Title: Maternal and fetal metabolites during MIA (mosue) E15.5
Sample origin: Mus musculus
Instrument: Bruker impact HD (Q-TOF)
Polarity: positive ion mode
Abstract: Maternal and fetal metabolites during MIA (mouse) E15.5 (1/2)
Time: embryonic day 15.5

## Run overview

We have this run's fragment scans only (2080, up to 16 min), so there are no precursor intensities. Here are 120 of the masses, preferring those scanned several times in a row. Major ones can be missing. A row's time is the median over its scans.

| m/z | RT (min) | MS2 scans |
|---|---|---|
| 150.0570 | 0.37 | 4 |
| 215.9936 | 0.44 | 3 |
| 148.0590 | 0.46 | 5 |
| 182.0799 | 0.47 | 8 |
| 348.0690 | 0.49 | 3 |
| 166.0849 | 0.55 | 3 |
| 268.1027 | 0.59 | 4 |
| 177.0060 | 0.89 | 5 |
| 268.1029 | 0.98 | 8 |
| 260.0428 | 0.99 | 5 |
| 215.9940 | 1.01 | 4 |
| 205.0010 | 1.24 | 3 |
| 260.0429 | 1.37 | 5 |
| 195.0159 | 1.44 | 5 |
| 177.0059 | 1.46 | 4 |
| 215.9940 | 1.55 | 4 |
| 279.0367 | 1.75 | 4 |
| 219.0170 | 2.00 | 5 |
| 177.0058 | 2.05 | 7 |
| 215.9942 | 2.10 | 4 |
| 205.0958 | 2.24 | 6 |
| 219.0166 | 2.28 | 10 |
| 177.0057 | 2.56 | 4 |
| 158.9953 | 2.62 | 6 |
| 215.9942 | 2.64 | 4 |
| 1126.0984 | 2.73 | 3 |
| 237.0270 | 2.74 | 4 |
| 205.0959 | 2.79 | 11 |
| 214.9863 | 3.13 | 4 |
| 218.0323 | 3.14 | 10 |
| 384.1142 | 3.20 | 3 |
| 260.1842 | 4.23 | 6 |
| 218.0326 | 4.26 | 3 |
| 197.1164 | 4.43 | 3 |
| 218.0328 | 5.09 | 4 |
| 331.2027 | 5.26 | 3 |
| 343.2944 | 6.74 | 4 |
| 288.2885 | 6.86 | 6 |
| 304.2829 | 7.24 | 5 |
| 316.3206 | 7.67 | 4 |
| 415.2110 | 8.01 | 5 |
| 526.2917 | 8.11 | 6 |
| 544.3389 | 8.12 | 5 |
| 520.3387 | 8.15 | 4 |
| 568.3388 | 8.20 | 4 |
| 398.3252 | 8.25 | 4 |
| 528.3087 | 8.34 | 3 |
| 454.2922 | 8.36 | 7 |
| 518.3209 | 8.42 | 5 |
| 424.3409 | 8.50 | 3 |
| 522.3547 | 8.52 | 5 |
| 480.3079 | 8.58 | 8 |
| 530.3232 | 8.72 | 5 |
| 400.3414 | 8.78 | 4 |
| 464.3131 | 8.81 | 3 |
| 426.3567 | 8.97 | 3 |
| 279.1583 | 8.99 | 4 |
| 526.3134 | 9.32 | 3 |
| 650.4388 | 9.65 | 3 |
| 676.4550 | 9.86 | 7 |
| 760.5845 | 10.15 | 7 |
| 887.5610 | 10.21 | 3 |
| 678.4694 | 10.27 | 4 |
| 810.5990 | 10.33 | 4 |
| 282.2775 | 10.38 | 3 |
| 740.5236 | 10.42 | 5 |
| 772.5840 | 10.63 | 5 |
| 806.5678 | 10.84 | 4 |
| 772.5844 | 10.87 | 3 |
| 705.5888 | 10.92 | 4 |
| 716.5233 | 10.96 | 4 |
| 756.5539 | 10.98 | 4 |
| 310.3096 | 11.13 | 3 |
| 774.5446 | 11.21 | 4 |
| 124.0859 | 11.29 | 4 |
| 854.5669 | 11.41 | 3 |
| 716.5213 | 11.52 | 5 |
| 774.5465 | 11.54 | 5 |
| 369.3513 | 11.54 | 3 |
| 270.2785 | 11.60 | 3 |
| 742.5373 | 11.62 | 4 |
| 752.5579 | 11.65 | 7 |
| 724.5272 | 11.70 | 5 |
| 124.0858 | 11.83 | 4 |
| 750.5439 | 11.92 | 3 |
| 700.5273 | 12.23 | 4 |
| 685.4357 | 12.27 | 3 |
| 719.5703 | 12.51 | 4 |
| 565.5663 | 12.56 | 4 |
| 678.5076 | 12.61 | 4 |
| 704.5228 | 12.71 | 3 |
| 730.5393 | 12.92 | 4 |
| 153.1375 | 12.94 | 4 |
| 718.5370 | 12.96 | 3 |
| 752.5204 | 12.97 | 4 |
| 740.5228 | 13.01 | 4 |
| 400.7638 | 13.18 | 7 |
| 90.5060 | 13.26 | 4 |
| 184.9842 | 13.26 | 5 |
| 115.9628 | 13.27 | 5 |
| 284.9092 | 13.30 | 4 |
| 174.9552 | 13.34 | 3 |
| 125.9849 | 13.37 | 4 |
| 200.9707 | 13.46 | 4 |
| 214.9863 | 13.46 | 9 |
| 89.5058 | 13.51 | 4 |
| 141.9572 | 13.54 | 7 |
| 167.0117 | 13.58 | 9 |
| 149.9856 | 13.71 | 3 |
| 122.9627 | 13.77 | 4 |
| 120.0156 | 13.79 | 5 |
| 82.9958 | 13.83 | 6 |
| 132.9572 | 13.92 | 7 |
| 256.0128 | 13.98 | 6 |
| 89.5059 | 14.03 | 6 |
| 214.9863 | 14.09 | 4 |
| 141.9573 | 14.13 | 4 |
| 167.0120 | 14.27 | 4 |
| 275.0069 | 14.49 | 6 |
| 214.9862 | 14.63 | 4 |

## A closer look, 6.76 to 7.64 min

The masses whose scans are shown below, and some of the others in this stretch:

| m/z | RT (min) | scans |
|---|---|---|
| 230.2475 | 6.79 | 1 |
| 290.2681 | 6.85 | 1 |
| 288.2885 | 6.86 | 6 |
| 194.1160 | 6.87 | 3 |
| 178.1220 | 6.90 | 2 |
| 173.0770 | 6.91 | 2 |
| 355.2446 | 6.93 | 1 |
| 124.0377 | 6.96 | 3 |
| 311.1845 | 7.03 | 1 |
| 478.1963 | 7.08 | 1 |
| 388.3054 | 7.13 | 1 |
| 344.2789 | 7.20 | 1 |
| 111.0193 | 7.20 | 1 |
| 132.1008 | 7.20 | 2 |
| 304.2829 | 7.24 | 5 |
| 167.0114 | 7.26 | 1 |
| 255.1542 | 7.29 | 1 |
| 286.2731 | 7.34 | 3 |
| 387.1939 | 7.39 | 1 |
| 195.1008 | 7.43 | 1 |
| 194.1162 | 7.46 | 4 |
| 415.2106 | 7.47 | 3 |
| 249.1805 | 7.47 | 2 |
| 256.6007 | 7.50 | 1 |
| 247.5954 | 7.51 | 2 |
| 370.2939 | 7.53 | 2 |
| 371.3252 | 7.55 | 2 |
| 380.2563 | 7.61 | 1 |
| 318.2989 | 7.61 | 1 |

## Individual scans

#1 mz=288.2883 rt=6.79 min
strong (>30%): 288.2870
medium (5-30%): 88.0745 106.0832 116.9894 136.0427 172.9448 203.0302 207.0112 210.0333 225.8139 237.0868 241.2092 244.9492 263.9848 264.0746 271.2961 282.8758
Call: Ion formula probably C17H38NO2+.

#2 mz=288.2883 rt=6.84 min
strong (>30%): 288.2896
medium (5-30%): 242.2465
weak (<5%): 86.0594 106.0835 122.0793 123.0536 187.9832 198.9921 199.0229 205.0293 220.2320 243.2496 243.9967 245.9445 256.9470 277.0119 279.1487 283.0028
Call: Ion formula probably C17H38NO2+.

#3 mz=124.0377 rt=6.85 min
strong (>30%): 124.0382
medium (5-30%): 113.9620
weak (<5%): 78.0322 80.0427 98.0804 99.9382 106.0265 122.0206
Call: Neutral losses: H2O to 106.0265, CH2O2 to 78.0322. No formula scored well. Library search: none.

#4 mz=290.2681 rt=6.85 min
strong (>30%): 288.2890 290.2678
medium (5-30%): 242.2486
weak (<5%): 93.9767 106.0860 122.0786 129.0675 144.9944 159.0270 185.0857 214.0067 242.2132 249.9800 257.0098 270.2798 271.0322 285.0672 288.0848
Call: Ion formula probably C16H36NO3+. This scan alone may not settle the call.

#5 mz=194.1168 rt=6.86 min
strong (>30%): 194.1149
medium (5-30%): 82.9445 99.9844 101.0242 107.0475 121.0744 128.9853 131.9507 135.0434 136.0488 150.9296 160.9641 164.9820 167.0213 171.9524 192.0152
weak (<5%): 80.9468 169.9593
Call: Ion formula probably C11H16NO2+.

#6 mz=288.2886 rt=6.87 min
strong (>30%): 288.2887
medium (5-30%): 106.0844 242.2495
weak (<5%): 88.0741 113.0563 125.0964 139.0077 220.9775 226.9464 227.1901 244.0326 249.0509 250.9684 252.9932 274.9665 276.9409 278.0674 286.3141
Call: Ion formula probably C17H38NO2+.

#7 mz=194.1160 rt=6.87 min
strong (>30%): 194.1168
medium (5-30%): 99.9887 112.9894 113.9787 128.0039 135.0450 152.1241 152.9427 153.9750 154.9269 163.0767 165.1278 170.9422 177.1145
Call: Ion formula probably C11H16NO2+. This scan alone may not settle the call.

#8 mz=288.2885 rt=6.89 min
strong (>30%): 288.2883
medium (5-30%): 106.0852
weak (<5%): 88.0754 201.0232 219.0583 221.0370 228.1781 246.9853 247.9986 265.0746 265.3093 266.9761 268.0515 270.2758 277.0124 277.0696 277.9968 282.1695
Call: Ion formula C17H38NO2+; adduct and structure open.

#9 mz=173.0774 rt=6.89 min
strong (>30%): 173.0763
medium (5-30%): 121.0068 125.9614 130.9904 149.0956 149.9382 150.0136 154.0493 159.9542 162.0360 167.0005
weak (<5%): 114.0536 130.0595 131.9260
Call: No formula scored well. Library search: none.

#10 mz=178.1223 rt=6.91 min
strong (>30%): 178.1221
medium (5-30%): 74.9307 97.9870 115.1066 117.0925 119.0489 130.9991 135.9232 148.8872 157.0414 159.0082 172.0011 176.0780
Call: Ion formula C11H16NO+; adduct and structure open. This scan alone may not settle the call.

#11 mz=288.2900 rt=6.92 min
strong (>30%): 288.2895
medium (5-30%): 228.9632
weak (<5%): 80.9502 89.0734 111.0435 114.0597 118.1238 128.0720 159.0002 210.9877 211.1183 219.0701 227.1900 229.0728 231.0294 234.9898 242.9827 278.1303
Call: Ion formula probably C17H38NO2+. This scan alone may not settle the call.

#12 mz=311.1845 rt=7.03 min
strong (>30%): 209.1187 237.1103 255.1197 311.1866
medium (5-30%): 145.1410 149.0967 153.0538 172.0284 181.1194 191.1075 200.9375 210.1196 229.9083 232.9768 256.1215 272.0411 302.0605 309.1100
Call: Ion formula probably C17H27O5+. This spectrum alone may not be enough to confirm it.

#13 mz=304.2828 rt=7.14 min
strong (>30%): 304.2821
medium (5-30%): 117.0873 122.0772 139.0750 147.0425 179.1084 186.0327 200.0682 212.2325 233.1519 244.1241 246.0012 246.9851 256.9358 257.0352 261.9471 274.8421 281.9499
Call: Ion formula probably C17H38NO3+. This scan alone may not settle the call.

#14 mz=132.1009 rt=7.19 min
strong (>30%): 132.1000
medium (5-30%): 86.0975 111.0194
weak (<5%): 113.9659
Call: Ion formula C6H14NO2+; adduct and structure open. This scan alone may not settle the call.

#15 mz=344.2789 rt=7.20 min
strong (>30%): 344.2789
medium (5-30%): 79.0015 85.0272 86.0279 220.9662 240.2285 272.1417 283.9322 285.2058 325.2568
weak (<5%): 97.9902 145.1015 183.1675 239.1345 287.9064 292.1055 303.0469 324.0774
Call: Ion formula C19H38NO4+; adduct and structure open.

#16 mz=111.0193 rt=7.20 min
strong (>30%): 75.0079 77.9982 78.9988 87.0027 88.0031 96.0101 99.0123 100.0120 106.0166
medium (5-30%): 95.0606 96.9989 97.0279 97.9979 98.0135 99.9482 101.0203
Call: No formula scored well. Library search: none.

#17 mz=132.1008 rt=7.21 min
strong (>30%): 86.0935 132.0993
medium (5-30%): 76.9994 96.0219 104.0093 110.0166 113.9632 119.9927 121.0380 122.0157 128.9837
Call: Ion formula C6H14NO2+; adduct and structure open. This scan alone may not settle the call.

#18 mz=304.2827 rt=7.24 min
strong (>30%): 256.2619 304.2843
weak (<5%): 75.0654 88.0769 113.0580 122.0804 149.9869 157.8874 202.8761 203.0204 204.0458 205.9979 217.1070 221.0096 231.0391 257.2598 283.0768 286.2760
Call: Ion formula probably C17H38NO3+. This scan alone may not settle the call. Estimated probability 0.78.
Assigned peaks: 304.2843 C17H38NO3+ (precursor); 256.2619 C16H34NO+ (CH4O2 lost); 122.0804 C4H12NO3+

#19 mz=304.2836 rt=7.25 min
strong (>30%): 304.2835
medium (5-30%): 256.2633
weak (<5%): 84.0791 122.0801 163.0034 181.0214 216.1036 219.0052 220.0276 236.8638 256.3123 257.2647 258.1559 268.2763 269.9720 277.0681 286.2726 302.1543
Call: Ion formula probably C17H38NO3+. This scan alone may not settle the call. Estimated probability 0.78.
Assigned peaks: 304.2835 C17H38NO3+ (precursor); 286.2726 C17H36NO2+ (H2O lost); 256.2633 C16H34NO+ (CH4O2 lost); 122.0801 C4H12NO3+

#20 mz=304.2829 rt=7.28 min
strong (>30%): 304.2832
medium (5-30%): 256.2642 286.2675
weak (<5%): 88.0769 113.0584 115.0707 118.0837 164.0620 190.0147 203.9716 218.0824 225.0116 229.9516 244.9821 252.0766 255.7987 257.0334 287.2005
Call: Ion formula probably C17H38NO3+. This scan alone may not settle the call.

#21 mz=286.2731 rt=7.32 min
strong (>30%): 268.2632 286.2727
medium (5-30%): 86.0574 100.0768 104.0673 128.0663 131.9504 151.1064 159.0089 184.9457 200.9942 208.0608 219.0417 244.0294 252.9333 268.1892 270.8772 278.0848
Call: Ion formula C17H36NO2+; adduct and structure open. Estimated probability 0.95.
Assigned peaks: 286.2727 C17H36NO2+ (precursor); 268.2632 C17H34NO+ (H2O lost)

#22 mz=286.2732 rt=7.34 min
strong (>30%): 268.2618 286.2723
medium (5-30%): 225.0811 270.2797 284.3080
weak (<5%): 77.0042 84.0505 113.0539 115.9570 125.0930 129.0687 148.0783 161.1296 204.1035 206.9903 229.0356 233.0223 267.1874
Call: C17H36NO2+; most likely C17H35NO2 as [M+H]+. No structure assigned. Estimated probability 0.71.
Assigned peaks: 286.2723 C17H36NO2+ (precursor); 268.2618 C17H34NO+ (H2O lost)

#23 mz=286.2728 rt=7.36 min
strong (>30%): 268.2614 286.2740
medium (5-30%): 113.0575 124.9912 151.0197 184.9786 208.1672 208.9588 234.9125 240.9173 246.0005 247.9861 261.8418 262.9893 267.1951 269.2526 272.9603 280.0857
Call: Ion formula C17H36NO2+; adduct and structure open.

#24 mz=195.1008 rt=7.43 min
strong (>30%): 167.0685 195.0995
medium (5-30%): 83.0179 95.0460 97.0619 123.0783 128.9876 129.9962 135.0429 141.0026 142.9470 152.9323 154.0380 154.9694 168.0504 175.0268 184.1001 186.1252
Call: Ion formula probably C11H15O3+. Estimated probability 0.89.
Assigned peaks: 195.0995 C11H15O3+ (precursor); 167.0685 C9H11O3+ (C2H4 lost); 135.0429 C8H7O2+ (C3H8O lost)

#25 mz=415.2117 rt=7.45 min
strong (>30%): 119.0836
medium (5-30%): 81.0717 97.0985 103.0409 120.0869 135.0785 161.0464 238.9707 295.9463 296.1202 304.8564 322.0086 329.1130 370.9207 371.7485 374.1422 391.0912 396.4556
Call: Ion formula probably C24H31O6+. Much of the strong signal is not assigned to this ion.

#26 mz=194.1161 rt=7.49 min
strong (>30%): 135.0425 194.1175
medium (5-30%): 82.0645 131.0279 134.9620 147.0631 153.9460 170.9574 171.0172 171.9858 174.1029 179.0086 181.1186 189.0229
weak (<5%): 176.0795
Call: Ion formula probably C11H16NO2+. This scan alone may not settle the call.

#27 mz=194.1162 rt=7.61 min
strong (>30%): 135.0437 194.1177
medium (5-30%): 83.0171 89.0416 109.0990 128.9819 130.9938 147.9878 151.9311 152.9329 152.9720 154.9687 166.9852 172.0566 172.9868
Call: Ion formula C11H16NO2+; adduct and structure open. This scan alone may not settle the call.

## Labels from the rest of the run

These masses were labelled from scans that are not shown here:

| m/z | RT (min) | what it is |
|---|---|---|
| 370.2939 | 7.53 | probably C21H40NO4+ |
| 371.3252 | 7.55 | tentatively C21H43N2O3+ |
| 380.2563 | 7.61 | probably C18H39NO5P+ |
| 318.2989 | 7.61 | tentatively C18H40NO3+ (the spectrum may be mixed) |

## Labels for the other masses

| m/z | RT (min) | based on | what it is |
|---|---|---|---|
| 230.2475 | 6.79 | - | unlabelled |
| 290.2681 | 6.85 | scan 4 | tentatively C16H36NO3+ |
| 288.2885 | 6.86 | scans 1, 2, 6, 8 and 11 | tentatively C17H38NO2+ |
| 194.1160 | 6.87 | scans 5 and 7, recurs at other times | tentatively C11H16NO2+ (perhaps background, or a peak's tail) |
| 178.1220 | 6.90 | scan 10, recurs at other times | probably C11H16NO+ (perhaps background, or a peak's tail) |
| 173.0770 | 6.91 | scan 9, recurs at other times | unlabelled (perhaps background, or a peak's tail) |
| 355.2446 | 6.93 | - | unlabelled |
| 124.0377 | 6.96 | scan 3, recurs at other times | unlabelled (perhaps background, or a peak's tail) |
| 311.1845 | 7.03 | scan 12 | tentatively C17H27O5+ |
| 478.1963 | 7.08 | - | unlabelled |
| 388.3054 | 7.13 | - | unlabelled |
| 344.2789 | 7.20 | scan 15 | probably C19H38NO4+ |
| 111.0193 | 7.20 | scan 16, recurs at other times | unlabelled (perhaps background, or a peak's tail) |
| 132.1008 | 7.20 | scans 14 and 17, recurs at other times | probably C6H14NO2+ (perhaps background, or a peak's tail) |
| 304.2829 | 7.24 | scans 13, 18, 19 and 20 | tentatively C17H38NO3+ |
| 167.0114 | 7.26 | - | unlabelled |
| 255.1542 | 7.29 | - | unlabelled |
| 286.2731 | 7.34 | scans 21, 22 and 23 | probably C17H35NO2 [M+H]+ |
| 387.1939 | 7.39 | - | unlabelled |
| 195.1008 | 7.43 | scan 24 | tentatively C11H15O3+ |
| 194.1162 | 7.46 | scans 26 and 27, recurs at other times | tentatively C11H16NO2+ (perhaps background, or a peak's tail) |
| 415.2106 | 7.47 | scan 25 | tentatively C24H31O6+ (the spectrum may be mixed) |
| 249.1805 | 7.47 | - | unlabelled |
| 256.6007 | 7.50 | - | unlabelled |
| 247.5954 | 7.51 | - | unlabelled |